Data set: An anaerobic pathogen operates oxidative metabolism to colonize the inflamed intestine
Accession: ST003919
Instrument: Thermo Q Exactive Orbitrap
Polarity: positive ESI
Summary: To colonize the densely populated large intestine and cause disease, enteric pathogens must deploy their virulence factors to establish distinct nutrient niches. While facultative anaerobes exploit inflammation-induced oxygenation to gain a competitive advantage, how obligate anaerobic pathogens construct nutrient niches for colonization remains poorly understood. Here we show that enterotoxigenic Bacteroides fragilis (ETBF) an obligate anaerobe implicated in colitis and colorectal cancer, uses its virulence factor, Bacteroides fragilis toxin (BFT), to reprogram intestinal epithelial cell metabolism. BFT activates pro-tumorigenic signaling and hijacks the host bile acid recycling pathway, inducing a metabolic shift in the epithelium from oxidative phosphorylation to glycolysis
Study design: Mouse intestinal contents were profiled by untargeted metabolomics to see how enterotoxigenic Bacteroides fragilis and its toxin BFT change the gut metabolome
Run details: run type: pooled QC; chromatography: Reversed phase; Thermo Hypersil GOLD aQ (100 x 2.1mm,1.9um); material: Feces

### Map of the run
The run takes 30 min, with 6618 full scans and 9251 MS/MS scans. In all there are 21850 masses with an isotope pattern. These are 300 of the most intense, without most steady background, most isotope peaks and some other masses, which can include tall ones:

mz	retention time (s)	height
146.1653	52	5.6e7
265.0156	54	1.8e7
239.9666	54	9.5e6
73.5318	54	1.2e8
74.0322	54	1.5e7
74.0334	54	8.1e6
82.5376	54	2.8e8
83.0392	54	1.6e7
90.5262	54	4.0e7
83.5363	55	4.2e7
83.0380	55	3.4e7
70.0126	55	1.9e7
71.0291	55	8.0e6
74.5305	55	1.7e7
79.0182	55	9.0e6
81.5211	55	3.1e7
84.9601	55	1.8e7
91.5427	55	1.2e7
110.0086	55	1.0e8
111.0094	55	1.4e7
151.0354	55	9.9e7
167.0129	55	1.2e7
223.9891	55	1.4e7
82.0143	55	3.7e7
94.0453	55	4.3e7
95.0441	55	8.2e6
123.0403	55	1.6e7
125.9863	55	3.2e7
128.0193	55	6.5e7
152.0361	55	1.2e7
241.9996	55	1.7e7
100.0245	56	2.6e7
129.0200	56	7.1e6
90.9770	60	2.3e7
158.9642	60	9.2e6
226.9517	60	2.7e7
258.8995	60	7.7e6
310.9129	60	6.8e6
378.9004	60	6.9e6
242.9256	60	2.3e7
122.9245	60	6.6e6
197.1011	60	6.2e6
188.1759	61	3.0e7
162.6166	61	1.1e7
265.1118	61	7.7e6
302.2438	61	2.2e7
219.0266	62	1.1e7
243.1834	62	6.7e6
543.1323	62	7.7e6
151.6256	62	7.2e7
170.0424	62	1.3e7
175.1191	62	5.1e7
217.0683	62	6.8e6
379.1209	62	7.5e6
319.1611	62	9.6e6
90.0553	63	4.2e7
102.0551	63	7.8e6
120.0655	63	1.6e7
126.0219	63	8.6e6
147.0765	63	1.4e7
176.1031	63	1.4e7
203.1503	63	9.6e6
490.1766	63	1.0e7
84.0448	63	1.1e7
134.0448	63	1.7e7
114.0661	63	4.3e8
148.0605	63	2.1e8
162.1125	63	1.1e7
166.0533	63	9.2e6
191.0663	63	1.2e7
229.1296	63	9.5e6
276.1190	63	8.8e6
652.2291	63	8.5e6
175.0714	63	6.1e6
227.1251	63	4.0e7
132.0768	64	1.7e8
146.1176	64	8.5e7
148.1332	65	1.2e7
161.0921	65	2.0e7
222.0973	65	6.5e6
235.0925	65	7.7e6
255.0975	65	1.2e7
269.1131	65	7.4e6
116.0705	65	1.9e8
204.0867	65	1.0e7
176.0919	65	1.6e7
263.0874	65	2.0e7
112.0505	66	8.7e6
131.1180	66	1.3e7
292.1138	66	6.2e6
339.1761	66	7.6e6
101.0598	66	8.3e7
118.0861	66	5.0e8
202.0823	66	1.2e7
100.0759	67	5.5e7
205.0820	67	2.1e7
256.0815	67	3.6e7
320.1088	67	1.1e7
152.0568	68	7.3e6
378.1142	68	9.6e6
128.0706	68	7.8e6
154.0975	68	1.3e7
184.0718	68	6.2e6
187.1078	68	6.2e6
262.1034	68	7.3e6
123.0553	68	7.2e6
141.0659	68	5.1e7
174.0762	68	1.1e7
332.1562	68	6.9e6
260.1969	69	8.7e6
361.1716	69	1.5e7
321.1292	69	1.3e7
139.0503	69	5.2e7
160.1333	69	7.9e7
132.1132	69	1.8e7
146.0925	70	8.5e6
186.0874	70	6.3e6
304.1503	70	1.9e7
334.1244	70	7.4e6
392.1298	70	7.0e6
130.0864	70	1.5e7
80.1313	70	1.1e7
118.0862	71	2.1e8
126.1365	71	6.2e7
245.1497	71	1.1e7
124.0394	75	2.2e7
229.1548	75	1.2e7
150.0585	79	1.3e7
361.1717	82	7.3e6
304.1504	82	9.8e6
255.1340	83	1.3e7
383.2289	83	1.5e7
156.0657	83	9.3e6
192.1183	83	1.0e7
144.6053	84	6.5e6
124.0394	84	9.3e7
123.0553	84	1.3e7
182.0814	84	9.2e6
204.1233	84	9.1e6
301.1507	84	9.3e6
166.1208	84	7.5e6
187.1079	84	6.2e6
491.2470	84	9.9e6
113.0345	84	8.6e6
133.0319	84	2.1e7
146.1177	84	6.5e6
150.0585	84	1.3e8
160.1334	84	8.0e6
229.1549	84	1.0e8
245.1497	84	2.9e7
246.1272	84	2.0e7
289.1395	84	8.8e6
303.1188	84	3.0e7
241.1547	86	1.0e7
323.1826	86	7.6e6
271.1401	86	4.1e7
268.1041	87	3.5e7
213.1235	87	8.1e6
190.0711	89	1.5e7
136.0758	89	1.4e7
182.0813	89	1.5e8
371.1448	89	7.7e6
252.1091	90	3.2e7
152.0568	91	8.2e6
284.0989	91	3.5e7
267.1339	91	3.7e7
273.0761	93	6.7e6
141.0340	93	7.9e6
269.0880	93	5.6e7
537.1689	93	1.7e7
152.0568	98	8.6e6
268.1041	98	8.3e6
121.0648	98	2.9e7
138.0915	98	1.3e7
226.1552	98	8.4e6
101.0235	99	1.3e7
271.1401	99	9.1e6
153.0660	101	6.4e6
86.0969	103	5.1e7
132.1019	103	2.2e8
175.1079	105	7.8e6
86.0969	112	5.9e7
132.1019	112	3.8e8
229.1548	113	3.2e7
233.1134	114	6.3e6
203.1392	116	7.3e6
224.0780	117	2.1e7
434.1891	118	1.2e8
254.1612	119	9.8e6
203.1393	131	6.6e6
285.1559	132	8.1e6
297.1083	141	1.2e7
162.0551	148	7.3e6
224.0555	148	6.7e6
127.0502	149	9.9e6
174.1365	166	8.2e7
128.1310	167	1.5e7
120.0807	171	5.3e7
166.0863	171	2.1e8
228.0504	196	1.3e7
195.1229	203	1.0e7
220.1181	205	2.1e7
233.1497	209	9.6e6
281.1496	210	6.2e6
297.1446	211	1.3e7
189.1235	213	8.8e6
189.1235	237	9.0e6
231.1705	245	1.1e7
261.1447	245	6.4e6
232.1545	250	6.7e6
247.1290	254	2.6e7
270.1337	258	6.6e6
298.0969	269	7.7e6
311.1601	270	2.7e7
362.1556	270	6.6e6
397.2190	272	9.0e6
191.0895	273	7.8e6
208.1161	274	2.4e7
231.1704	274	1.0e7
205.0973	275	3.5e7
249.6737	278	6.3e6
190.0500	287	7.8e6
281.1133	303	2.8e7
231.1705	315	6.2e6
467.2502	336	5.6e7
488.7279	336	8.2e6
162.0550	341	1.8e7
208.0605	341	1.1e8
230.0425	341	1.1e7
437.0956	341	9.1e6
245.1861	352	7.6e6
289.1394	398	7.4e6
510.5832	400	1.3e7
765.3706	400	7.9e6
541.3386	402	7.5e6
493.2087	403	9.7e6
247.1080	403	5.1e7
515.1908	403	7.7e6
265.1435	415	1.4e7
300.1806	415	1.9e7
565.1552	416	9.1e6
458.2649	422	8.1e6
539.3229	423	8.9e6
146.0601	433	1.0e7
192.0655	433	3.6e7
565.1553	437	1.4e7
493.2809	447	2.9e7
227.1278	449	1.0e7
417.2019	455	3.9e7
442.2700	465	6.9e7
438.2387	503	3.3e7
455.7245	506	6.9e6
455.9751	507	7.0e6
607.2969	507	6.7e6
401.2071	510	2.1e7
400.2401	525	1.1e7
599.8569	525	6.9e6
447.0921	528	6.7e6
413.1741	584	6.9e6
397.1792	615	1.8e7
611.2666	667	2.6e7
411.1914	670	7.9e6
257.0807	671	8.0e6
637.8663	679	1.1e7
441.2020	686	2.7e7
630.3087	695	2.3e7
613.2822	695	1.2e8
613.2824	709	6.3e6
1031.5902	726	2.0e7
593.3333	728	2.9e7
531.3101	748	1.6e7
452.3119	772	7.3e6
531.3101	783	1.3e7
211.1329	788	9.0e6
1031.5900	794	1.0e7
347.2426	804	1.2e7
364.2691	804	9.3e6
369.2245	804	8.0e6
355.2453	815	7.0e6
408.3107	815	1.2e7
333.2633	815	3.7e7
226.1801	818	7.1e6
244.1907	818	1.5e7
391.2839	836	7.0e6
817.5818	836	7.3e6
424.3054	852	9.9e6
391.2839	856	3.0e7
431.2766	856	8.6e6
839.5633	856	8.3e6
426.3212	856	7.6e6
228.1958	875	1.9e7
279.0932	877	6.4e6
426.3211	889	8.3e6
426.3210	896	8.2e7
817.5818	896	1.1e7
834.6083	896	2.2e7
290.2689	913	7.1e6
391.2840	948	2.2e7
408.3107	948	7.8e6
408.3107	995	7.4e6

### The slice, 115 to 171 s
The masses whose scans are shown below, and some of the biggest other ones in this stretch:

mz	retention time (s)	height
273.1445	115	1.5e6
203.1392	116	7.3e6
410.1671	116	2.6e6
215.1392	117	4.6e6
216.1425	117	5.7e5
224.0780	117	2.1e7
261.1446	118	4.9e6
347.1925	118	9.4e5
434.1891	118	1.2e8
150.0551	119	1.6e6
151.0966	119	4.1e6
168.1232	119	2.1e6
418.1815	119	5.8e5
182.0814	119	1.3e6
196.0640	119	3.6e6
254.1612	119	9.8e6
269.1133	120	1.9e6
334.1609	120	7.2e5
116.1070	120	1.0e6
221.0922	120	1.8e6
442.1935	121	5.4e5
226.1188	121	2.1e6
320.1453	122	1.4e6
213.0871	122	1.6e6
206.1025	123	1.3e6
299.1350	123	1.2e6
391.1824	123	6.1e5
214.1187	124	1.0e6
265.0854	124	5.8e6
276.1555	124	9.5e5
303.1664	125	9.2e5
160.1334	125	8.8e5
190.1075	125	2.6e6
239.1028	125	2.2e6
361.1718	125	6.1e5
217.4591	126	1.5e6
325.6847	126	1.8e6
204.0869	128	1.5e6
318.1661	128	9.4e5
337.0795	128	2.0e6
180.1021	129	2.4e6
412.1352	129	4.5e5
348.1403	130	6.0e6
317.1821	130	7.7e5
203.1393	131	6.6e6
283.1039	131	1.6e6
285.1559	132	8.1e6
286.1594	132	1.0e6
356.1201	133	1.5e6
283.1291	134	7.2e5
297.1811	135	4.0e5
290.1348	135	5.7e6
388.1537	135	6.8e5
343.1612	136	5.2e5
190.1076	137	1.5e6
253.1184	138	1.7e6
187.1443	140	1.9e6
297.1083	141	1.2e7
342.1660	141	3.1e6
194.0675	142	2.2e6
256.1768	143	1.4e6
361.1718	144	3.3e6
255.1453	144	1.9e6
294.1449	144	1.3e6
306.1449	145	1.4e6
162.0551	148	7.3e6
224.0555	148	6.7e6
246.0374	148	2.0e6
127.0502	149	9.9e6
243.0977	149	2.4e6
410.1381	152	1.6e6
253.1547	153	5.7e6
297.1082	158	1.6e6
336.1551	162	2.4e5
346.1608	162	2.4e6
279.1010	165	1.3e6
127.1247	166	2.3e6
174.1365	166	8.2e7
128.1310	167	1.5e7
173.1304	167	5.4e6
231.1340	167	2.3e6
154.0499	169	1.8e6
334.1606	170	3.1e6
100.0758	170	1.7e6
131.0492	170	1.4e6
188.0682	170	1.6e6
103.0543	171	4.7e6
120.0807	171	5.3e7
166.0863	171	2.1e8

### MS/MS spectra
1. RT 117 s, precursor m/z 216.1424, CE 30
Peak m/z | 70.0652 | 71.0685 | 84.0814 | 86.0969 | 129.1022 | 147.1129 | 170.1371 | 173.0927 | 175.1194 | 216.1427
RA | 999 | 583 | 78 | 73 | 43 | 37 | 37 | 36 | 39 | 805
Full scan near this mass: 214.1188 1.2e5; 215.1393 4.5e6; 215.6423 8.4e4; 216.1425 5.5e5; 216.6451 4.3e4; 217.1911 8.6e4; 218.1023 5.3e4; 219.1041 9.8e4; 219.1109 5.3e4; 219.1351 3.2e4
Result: [M+H]+ of C10H18N2O3; a weak lead is H-Pro-Val-OH, CC(C)C(NC(=O)C1CCCN1)C(=O)O or something close to it. Estimated probability 0.59. Likely class: Carboxylic acids and derivatives. The selected precursor is its M+1 isotope peak.

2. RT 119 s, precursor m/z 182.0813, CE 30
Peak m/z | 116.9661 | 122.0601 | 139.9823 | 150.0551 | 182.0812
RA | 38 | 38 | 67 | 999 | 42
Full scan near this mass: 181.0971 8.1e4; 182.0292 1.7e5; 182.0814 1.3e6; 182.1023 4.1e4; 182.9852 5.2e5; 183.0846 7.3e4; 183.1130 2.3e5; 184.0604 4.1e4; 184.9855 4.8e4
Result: Composition C9H12NO3+; not identified further. Estimated probability 1.00. Likely class: Benzene and substituted derivatives.

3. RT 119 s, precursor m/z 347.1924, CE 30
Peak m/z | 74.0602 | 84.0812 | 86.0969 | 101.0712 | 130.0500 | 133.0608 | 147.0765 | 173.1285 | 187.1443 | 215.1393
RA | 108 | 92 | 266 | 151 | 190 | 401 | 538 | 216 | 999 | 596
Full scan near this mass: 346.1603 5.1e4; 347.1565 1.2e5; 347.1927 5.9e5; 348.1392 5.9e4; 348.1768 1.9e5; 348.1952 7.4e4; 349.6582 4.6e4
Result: Assigned ions: 215.1393 C10H19N2O3+, 187.1443 C9H19N2O2+, 173.1285 C8H17N2O2+, 147.0765 C5H11N2O3+, 133.0608 C4H9N2O3+, 86.0969 C5H12N+. Likely formula C14H26N4O6 ([M+H]+, ion C14H27N4O6+). Estimated probability 0.98. Likely class: Polypeptides.
Possible structures for C14H26N4O6 [M+H]+ (probability): Thr-Leu-Asn, CC(C)CC(NC(=O)C(N)C(C)O)C(=O)NC(CC(N)=O)C(=O)O: 0.12; Thr-Ile-Asn, CCC(C)C(NC(=O)C(N)C(C)O)C(=O)NC(CC(N)=O)C(=O)O: 0.03; other: 0.85

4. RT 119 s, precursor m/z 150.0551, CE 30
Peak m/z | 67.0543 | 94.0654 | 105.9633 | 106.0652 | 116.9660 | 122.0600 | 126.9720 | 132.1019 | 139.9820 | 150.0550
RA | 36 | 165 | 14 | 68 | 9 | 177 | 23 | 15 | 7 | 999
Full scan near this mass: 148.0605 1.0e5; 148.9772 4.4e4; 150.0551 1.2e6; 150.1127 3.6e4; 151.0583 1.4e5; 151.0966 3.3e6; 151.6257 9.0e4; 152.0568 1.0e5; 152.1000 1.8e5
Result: Comes out with scan 2, which has this ion among its fragments, so it may be a piece formed before the scan. From this scan alone: Assigned product ions: 122.0600 C7H8NO+, 106.0652 C7H8N+, 94.0654 C6H8N+, 67.0543 C5H7+. Composition C8H8NO2+; not identified further. Estimated probability 1.00.

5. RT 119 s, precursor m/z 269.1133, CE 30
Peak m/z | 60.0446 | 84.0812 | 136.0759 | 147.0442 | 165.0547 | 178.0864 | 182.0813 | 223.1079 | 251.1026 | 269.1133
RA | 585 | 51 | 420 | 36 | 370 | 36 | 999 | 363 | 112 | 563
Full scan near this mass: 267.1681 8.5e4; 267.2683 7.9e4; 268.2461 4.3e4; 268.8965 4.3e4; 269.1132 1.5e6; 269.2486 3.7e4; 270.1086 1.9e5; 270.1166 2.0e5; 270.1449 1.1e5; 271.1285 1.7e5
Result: The precursor loses H2O (water) to 251.1026, CH2O2 (formic acid (or H2O + CO)) to 223.1079, C3H5NO2 (a serine residue) to 182.0813. Diagnostic: 136.0759 tyrosine immonium. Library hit: Ser-Tyr; C12H16N2O5; [M+H]+; NC(CO)C(=O)NC(Cc1ccc(O)cc1)C(=O)O. A positional isomer or stereoisomer could give the same spectrum. Class: Organic acids and derivatives / Carboxylic acids and derivatives.

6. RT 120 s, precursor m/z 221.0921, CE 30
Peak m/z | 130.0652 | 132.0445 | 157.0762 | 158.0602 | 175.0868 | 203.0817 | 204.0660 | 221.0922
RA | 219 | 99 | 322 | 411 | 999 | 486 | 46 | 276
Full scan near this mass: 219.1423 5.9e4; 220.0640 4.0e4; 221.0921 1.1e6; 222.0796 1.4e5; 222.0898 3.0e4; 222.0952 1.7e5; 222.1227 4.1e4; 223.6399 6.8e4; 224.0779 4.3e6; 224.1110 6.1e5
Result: Assigned ions: 203.0817 C11H11N2O2+, 175.0868 C10H11N2O+. Composition C11H13N2O3+; not identified further. Estimated probability 1.00. Likely class: Indoles and derivatives.

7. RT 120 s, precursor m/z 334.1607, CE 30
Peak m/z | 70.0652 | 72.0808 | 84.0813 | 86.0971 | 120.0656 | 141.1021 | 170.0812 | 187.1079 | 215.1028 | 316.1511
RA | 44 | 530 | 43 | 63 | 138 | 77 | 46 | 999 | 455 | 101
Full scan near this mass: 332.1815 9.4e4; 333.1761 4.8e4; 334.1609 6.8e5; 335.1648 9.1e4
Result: Fragment formulas: 215.1028 C9H15N2O4+, 187.1079 C8H15N2O3+, 72.0808 C4H10N+. Likely formula C13H23N3O7 ([M+H]+, ion C13H24N3O7+). Estimated probability 0.99. Likely class: Polypeptides.
Possible structures for C13H23N3O7 [M+H]+ (probability): Asp-Val-Thr, CC(C)C(NC(=O)C(N)CC(=O)O)C(=O)NC(C(=O)O)C(C)O: 0.49; other: 0.51

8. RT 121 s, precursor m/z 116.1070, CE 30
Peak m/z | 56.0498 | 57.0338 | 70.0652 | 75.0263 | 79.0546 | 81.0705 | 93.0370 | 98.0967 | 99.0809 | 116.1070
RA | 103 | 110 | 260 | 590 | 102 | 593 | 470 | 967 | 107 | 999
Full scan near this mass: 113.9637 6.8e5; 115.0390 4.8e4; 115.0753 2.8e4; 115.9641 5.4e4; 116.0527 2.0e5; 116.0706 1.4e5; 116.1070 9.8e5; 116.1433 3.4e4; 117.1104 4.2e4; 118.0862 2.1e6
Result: Assigned ions: 98.0967 C6H12N+, 81.0705 C6H9+, 70.0652 C4H8N+. Composition C6H14NO+; not identified further. Estimated probability 1.00.

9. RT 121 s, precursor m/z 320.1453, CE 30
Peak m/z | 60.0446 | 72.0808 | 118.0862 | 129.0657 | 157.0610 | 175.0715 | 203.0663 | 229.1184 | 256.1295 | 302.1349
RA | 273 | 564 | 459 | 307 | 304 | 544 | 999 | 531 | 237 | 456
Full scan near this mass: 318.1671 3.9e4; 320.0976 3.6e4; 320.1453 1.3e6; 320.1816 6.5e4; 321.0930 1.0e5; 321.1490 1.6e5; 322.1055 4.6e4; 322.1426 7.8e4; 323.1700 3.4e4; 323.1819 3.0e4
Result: Peaks explained: 203.0663 C7H11N2O5+, 72.0808 C4H10N+. Likely formula C12H21N3O7 ([M+H]+, ion C12H22N3O7+). Estimated probability 0.97.

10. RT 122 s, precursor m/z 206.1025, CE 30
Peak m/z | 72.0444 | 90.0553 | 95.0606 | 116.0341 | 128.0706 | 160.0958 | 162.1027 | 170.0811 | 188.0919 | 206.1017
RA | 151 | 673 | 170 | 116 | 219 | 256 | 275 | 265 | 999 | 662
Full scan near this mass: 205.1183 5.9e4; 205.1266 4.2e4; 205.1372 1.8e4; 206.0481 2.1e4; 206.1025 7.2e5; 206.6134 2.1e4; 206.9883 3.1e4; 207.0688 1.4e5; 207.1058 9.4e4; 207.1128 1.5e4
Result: Peaks explained: 188.0919 C8H14NO4+, 170.0811 C8H12NO3+, 128.0706 C6H10NO2+, 90.0553 C3H8NO2+. Likely formula C8H15NO5 ([M+H]+, ion C8H16NO5+). Estimated probability 0.98. Likely class: Carboxylic acids and derivatives.
Possible structures for C8H15NO5 [M+H]+ (probability): 3-[(2,3-dihydroxy-3-methylbutanoyl)amino]propanoic acid, CC(C)(O)C(O)C(=O)NCCC(=O)O: 0.12; 3-[(2,4-dihydroxy-3-methylbutanoyl)amino]propanoic acid, CC(CO)C(O)C(=O)NCCC(=O)O: 0.05; other: 0.83

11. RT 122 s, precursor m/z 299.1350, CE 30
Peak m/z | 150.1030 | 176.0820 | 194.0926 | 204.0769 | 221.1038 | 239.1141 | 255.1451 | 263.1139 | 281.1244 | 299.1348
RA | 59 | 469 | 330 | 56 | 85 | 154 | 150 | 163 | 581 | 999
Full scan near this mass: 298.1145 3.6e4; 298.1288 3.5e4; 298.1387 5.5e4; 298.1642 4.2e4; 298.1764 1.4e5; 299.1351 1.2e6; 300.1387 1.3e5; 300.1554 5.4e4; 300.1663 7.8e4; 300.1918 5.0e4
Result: Assigned product ions: 281.1244 C12H17N4O4+, 263.1139 C12H15N4O3+, 194.0926 C9H12N3O2+, 176.0820 C9H10N3O+. Likely formula C12H18N4O5 ([M+H]+, ion C12H19N4O5+). Estimated probability 0.98. Likely class: Carboxylic acids and derivatives.

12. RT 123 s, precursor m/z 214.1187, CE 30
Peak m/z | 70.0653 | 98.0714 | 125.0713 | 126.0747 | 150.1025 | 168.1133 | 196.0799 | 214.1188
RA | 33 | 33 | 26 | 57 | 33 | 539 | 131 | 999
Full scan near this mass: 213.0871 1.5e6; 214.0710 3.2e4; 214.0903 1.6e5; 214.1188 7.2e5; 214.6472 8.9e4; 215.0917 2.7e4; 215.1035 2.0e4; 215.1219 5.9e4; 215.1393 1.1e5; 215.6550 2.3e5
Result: Fragments: 168.1133 C8H14N3O+, 150.1025 C8H12N3+, 98.0714 C4H8N3+, 70.0653 C4H8N+. Likely formula C9H15N3O3 ([M+H]+, ion C9H16N3O3+). Estimated probability 0.96.

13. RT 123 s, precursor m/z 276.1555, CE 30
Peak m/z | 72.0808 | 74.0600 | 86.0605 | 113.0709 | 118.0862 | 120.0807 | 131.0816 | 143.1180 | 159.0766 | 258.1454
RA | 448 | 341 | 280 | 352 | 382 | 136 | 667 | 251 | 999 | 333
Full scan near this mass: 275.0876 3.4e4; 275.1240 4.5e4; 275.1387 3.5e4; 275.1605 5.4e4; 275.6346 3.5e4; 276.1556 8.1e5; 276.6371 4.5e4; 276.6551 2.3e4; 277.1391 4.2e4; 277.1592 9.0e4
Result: Peaks explained: 159.0766 C6H11N2O3+, 131.0816 C5H11N2O2+, 118.0862 C5H12NO2+, 72.0808 C4H10N+. Likely formula C11H21N3O5 ([M+H]+, ion C11H22N3O5+). Estimated probability 0.97.
Possible structures for C11H21N3O5 [M+H]+ (probability): Gly-Thr-Val, CC(C)C(NC(=O)C(NC(=O)CN)C(C)O)C(=O)O: 0.29; Ser-Ala-Val, CC(NC(=O)C(N)CO)C(=O)NC(C(=O)O)C(C)C: 0.13; Ala-Ser-Val, CC(N)C(=O)NC(CO)C(=O)NC(C(=O)O)C(C)C: 0.03; other: 0.55

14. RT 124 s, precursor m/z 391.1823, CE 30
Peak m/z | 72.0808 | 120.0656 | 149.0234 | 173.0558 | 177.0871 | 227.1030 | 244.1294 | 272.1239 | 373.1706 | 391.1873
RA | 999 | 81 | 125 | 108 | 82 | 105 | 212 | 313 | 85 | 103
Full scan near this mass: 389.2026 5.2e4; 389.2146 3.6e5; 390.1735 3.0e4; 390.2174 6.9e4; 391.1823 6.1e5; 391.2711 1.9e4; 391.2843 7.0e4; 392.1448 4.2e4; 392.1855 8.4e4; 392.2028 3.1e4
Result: Fragment formulas: 272.1239 C11H18N3O5+, 72.0808 C4H10N+. Likely formula C15H26N4O8 ([M+H]+, ion C15H27N4O8+). Estimated probability 1.00.
Possible structures for C15H26N4O8 [M+H]+ (probability): CC(C)C(NC(=O)C(CC(=O)O)NC(=O)CN)C(=O)NC(C(=O)O)C(C)O (in silico): 0.15; other: 0.85

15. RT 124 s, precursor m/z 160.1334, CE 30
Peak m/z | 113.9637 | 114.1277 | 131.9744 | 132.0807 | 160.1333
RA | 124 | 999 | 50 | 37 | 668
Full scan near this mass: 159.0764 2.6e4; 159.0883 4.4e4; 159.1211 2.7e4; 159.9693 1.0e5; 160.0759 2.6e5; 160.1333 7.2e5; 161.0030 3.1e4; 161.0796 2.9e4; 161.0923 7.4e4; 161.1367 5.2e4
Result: Composition C8H18NO2+; not identified further. Estimated probability 1.00. Likely class: Carboxylic acids and derivatives.

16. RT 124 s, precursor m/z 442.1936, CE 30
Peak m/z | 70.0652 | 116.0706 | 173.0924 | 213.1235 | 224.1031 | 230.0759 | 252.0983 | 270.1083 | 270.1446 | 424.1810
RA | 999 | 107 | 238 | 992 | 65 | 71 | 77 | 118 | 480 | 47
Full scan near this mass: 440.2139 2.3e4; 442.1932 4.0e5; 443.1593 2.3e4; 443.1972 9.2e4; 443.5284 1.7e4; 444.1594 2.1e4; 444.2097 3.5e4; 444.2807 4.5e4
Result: Peaks explained: 213.1235 C10H17N2O3+, 70.0652 C4H8N+. Likely formula C18H27N5O8 ([M+H]+, ion C18H28N5O8+). Estimated probability 1.00.
Possible structures for C18H27N5O8 [M+H]+ (probability): NC(CC(=O)NCC(=O)O)C(=O)NCC(=O)N1CCCC1C(=O)N1CCCC1C(=O)O (in silico): 0.13; NC(CC(=O)O)C(=O)NCC(=O)NCC(=O)N1CCCC1C(=O)N1CCCC1C(=O)O (in silico): 0.03; other: 0.84

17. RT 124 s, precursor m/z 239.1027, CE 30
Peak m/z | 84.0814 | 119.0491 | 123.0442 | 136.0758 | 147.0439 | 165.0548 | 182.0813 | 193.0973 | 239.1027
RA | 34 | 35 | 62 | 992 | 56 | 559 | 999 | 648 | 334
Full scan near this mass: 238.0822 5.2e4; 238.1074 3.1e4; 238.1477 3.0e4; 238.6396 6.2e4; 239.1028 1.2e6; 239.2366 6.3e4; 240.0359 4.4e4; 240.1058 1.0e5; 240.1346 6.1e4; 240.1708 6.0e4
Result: Characteristic ions: 136.0758 tyrosine immonium. C11H14N2O4, seen as [M+H]+. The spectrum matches Gly-Tyr, NCC(O)=NC(Cc1ccc(O)cc1)C(=O)O (MSI level 2). Stereochemistry is not determined.

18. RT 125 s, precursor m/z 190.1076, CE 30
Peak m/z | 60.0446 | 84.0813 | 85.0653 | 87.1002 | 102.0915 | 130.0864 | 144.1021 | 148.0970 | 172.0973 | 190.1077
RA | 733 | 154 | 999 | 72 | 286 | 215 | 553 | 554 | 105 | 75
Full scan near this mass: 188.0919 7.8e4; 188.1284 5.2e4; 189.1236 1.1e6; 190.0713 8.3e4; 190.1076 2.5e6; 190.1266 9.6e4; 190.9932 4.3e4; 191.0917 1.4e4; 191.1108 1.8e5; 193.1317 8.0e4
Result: Assigned product ions: 148.0970 C6H14NO3+, 85.0653 C5H9O+, 60.0446 C2H6NO+. Composition C8H16NO4+; not identified further. Estimated probability 1.00. Likely class: Carboxylic acids and derivatives.

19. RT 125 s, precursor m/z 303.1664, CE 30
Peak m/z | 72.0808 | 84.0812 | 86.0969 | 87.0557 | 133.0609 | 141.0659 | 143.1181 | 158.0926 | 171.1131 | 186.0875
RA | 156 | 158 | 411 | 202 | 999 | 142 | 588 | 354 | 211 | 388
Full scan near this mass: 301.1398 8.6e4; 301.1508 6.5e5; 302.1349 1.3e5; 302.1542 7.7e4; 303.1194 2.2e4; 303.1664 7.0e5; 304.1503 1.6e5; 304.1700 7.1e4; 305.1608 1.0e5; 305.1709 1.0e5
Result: Fragments: 186.0875 C7H12N3O3+, 171.1131 C8H15N2O2+, 158.0926 C6H12N3O2+, 143.1181 C7H15N2O+, 133.0609 C4H9N2O3+, 86.0969 C5H12N+. Likely formula C12H22N4O5 ([M+H]+, ion C12H23N4O5+). Estimated probability 1.00.

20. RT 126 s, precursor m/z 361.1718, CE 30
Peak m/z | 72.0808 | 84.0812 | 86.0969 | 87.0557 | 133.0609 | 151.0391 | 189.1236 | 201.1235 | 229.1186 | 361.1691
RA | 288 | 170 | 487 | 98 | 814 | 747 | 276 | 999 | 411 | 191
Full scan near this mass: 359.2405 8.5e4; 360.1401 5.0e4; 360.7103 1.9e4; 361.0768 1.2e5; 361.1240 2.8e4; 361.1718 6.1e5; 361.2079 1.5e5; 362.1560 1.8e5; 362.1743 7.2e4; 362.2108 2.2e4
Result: Fragment formulas: 229.1186 C10H17N2O4+, 201.1235 C9H17N2O3+, 151.0391 C8H7O3+, 133.0609 C4H9N2O3+, 86.0969 C5H12N+, 72.0808 C4H10N+. Likely formula C14H24N4O7 ([M+H]+, ion C14H25N4O7+). Estimated probability 0.96.

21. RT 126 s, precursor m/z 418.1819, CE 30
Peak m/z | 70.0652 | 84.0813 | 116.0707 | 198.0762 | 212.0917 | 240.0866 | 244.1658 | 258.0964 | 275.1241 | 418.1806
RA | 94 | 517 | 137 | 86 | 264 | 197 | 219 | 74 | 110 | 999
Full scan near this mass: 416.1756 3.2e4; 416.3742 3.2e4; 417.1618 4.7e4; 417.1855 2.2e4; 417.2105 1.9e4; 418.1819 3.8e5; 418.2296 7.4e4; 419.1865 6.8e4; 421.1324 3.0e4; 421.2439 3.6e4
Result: Assigned product ions: 244.1658 C11H22N3O3+, 240.0866 C11H14NO5+, 212.0917 C10H14NO4+, 84.0813 C5H10N+. Likely formula C17H27N3O9 ([M+H]+, ion C17H28N3O9+). Estimated probability 0.97. Likely class: Carboxylic acids and derivatives.

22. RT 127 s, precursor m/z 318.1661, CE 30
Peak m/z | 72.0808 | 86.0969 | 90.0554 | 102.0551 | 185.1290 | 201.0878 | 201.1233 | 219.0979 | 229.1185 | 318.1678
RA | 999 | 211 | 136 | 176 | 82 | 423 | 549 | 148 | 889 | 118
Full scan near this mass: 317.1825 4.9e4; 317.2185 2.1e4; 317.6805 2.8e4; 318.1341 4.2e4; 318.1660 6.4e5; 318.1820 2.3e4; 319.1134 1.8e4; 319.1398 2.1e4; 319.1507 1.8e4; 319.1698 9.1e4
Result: Assigned ions: 229.1185 C10H17N2O4+, 201.1233 C9H17N2O3+, 201.0878 C8H13N2O4+, 72.0808 C4H10N+. Likely formula C13H23N3O6 ([M+H]+, ion C13H24N3O6+). Estimated probability 0.98.
Possible structures for C13H23N3O6 [M+H]+ (probability): Val-Glu-Ala, CC(NC(=O)C(CCC(=O)O)NC(=O)C(N)C(C)C)C(=O)O: 0.45; Val-Ala-Glu, CC(NC(=O)C(N)C(C)C)C(=O)NC(CCC(=O)O)C(=O)O: 0.07; other: 0.48

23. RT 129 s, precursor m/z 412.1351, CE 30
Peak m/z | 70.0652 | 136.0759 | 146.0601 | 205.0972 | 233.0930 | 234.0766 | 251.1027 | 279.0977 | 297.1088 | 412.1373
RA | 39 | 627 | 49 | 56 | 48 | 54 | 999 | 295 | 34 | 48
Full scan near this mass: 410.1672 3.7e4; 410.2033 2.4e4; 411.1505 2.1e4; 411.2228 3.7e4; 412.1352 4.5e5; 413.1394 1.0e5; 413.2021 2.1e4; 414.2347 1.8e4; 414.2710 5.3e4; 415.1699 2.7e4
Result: Assigned product ions: 251.1027 C12H15N2O4+, 136.0759 C8H10NO+. Likely formula C17H21N3O9 ([M+H]+, ion C17H22N3O9+). Estimated probability 1.00. Likely class: Polypeptides.
Possible structures for C17H21N3O9 [M+H]+ (probability): Asp-Tyr-Asp, NC(CC(=O)O)C(=O)NC(Cc1ccc(O)cc1)C(=O)NC(CC(=O)O)C(=O)O: 0.48; other: 0.52

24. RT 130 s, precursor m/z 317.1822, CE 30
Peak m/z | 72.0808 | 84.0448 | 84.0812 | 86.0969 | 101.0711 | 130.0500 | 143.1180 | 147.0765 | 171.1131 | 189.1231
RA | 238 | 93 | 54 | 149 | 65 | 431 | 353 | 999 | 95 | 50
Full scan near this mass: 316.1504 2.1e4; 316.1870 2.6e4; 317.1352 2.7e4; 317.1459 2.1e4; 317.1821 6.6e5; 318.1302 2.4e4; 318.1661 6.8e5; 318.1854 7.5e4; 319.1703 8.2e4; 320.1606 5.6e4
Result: Fragments: 147.0765 C5H11N2O3+, 143.1180 C7H15N2O+, 130.0500 C5H8NO3+. Likely formula C13H24N4O5 ([M+H]+, ion C13H25N4O5+). Estimated probability 0.99.
Possible structures for C13H24N4O5 [M+H]+ (probability): Gly-Leu-Gln, CC(C)CC(NC(=O)CN)C(=O)NC(CCC(N)=O)C(=O)O: 0.17; Gly-Ile-Gln, CCC(C)C(NC(=O)CN)C(=O)NC(CCC(N)=O)C(=O)O: 0.12; other: 0.71

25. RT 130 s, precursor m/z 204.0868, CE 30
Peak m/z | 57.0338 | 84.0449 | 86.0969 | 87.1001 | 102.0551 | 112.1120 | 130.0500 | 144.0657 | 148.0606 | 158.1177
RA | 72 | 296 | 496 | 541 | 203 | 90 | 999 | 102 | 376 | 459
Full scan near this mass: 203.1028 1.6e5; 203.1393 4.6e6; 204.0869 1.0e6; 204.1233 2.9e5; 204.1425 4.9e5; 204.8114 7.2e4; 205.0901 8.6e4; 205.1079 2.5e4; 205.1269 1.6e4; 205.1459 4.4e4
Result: Fragment formulas: 148.0606 C5H10NO4+, 130.0500 C5H8NO3+, 86.0969 C5H12N+. Likely formula C8H13NO5 ([M+H]+, ion C8H14NO5+). Estimated probability 0.97.
Possible structures for C8H13NO5 [M+H]+ (probability): 2-(propanoylamino)pentanedioic acid, CCC(=O)NC(CCC(=O)O)C(=O)O: 0.35; other: 0.65

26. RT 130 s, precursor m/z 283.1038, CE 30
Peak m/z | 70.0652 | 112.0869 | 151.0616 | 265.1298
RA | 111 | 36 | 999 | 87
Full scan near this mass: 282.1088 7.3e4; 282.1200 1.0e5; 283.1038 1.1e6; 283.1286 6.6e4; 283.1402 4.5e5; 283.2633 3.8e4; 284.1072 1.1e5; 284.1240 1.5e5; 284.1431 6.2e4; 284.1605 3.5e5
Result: Fragment formulas: 151.0616 C6H7N4O+, 70.0652 C4H8N+. Likely formula C11H14N4O5 ([M+H]+, ion C11H15N4O5+). Estimated probability 0.84.

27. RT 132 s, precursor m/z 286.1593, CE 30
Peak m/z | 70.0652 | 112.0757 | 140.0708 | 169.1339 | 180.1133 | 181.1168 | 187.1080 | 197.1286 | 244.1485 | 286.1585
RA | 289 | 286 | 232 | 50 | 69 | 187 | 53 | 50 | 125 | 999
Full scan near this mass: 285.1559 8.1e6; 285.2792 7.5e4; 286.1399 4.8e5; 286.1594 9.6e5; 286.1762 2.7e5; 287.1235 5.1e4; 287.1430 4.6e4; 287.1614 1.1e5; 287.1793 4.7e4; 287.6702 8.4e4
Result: Neutral losses: C2H2O to 244.1485. Likely formula C12H20N4O4 ([M+H]+, ion C12H21N4O4+). Estimated probability 0.76. Likely class: Carboxylic acids and derivatives. The selected precursor is its M+1 isotope peak.

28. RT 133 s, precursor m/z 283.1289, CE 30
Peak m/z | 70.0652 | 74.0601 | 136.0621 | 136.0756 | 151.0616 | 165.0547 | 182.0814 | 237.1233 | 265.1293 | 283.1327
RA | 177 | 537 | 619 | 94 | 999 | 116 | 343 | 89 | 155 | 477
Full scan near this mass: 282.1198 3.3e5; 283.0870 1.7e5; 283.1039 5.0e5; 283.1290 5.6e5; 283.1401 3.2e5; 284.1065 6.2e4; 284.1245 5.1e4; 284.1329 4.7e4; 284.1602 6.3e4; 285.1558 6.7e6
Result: Ion formula probably C13H19N2O5+. This spectrum alone may not be enough to confirm it. The spectrum may be mixed.

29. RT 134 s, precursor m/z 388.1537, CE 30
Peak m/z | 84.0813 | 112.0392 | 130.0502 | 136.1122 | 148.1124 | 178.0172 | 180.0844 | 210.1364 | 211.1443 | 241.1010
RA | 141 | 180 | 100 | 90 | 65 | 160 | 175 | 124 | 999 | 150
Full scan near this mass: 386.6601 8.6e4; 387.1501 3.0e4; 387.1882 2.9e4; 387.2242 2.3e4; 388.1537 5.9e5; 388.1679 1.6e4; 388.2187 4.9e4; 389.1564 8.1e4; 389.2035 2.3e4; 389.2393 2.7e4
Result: Candidate ion formulas, none certain: C16H26N3O6S+ 0.56. If right, neutral C16H25N3O6S, [M+H]+. Under C16H26N3O6S+: peaks explained: 211.1443 C11H19N2O2+, 180.0844 C10H14NS+, 178.0172 C5H8NO4S+, 112.0392 C5H6NO2+.

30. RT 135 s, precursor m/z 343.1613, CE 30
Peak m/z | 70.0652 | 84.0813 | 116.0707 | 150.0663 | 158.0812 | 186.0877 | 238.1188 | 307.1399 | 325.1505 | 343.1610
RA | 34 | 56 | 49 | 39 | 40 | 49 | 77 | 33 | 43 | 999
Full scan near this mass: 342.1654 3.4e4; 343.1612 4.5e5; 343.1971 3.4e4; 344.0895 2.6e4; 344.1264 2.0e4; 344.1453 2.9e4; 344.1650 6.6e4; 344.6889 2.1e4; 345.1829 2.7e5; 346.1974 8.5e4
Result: Neutral losses: H2O to 325.1505, 2 H2O to 307.1399. Peaks explained: 238.1188 C11H16N3O3+, 186.0877 C7H12N3O3+, 116.0707 C5H10NO2+, 84.0813 C5H10N+. Likely formula C14H22N4O6 ([M+H]+, ion C14H23N4O6+). Estimated probability 0.82. Likely class: Carboxylic acids and derivatives.

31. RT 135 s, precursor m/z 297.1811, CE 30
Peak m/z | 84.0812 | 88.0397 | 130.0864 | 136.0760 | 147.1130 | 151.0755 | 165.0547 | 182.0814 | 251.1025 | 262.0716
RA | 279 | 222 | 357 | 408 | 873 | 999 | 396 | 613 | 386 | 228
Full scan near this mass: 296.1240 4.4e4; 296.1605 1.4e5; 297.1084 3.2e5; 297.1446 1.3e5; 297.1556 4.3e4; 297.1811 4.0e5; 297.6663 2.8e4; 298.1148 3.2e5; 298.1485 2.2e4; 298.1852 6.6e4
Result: Candidate ion formulas, none certain: C15H25N2O4+ 0.56. If right, neutral C15H24N2O4, [M+H]+. Under C15H25N2O4+: assigned ions: 151.0755 C9H11O2+, 147.1130 C6H15N2O2+. The spectrum may be mixed.

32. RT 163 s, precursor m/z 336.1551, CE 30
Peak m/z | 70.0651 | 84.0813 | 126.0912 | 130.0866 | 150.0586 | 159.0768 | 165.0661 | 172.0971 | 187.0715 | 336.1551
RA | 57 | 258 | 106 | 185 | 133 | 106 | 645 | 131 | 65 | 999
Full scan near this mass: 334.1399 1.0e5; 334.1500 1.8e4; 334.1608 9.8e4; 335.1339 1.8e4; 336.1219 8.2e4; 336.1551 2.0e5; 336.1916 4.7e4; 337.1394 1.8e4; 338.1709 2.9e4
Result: By mass alone: 172.0971 C8H14NO3+, 159.0768 C6H11N2O3+, 130.0866 C6H12NO2+, 126.0912 C7H12NO+, 84.0813 C5H10N+. Candidate ion formulas, none certain: C16H22N3O5+ 0.42.

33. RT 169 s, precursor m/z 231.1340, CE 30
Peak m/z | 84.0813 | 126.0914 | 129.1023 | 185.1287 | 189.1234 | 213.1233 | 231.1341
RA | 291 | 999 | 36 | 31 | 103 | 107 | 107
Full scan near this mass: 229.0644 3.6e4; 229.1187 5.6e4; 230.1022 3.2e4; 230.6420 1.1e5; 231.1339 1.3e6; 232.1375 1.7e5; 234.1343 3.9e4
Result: Neutral losses: H2O to 213.1233, C2H2O to 189.1234. Peaks explained: 213.1233 C10H17N2O3+, 189.1234 C8H17N2O3+, 126.0914 C7H12NO+, 84.0813 C5H10N+. Likely N,N'-Diacetyl-lysine, CC(=O)NCCCCC(NC(C)=O)C(=O)O (C10H18N2O4, [M+H]+). Estimated probability 0.77.
Possible structures for C10H18N2O4 [M+H]+ (probability): N,N'-Diacetyl-lysine, CC(=O)NCCCCC(NC(C)=O)C(=O)O: 0.77; other: 0.23

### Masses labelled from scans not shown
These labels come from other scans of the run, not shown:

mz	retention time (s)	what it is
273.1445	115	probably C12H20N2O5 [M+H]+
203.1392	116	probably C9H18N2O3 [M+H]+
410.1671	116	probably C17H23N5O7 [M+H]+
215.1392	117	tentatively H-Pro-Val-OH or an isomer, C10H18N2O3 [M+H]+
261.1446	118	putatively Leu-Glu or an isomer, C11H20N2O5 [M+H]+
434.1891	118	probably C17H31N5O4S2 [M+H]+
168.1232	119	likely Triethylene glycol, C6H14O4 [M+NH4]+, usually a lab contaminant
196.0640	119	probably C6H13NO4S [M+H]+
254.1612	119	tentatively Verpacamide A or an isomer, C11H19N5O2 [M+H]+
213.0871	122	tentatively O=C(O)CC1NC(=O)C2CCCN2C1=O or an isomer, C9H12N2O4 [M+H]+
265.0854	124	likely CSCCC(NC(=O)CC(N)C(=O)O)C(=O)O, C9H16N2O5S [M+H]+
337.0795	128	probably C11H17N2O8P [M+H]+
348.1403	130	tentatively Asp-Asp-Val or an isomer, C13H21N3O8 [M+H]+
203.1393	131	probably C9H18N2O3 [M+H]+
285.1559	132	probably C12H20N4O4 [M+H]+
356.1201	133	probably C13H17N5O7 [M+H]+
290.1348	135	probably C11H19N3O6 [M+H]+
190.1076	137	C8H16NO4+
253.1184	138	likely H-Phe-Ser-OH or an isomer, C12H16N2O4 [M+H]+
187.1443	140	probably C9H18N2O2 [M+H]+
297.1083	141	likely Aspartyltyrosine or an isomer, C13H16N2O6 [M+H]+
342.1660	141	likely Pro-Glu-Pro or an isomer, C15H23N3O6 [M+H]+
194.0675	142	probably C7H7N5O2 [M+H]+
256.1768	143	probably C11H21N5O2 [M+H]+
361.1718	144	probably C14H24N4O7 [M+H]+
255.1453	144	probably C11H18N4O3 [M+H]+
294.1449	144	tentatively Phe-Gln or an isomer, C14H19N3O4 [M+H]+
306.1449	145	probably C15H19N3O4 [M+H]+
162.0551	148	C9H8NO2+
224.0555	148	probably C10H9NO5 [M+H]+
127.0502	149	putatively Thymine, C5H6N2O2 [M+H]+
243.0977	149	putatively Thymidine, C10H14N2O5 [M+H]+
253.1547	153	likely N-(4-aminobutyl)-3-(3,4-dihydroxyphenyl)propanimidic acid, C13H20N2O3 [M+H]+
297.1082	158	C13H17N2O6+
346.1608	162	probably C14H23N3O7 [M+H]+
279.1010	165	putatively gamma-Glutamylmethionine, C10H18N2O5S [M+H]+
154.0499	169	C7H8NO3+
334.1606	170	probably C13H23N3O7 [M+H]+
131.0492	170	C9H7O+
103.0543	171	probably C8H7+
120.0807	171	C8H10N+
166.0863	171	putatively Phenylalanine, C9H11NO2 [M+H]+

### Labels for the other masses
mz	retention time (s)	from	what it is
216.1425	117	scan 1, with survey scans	probably an isotope peak of 215.1392
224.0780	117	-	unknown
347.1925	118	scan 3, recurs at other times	probably C14H26N4O6 [M+H]+ (perhaps background, or a peak's tail)
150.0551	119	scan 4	C8H8NO2+
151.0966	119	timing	probably [M+H]+ of the molecule that gives 168.1232 (likely Triethylene glycol), usually a lab contaminant
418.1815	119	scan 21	probably C17H27N3O9 [M+H]+
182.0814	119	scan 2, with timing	C9H12NO3+, probably an in-source fragment of the molecule that gives 269.1133 (putatively Ser-Tyr)
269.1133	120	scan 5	putatively Ser-Tyr, C12H16N2O5 [M+H]+
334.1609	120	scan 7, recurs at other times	probably C13H23N3O7 [M+H]+ (perhaps background, or a peak's tail)
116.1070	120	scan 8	C6H14NO+
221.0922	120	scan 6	C11H13N2O3+
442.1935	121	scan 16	probably C18H27N5O8 [M+H]+
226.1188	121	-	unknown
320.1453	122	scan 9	probably C12H21N3O7 [M+H]+
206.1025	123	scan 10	probably C8H15NO5 [M+H]+
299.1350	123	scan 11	probably C12H18N4O5 [M+H]+
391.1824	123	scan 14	probably C15H26N4O8 [M+H]+
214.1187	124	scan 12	probably C9H15N3O3 [M+H]+
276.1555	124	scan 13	probably C11H21N3O5 [M+H]+
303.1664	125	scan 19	probably C12H22N4O5 [M+H]+
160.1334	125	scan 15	C8H18NO2+
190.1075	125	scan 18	C8H16NO4+
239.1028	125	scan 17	putatively Gly-Tyr, C11H14N2O4 [M+H]+
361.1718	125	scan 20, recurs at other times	probably C14H24N4O7 [M+H]+ (perhaps background, or a peak's tail)
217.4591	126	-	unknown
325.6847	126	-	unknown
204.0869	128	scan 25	probably C8H13NO5 [M+H]+
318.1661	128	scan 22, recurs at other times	probably C13H23N3O6 [M+H]+ (perhaps background, or a peak's tail)
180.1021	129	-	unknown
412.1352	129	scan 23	probably C17H21N3O9 [M+H]+
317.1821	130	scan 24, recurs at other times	probably C13H24N4O5 [M+H]+ (perhaps background, or a peak's tail)
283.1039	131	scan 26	probably C11H14N4O5 [M+H]+
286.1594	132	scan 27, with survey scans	probably an isotope peak of 285.1559
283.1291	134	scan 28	tentatively C13H19N2O5+ (the spectrum may be mixed)
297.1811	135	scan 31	unknown
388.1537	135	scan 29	unknown
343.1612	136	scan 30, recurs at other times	probably C14H22N4O6 [M+H]+ (perhaps background, or a peak's tail)
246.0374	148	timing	probably [M+Na]+ of the molecule that gives 224.0555 (C10H9NO5)
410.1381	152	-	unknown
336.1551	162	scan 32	unknown
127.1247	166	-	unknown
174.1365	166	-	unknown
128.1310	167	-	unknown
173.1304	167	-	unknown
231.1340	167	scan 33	likely N,N'-Diacetyl-lysine, C10H18N2O4 [M+H]+
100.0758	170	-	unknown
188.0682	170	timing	probably [M+Na]+ of the molecule that gives 166.0863 (putatively Phenylalanine)

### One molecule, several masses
- At 119 s, 2 masses probably come from one molecule, likely Triethylene glycol (C6H14O4), usually a lab contaminant: 168.1232 [M+NH4]+ and 151.0966 [M+H]+.
- At 120 s, 2 masses probably come from one molecule, putatively Ser-Tyr (C12H16N2O5): 269.1133 [M+H]+ and 182.0814 fragment.
- At 148 s, 2 masses probably come from one molecule, C10H9NO5: 224.0555 [M+H]+ and 246.0374 [M+Na]+.
- At 171 s, 2 masses probably come from one molecule, putatively Phenylalanine (C9H11NO2): 166.0863 [M+H]+ and 188.0682 [M+Na]+.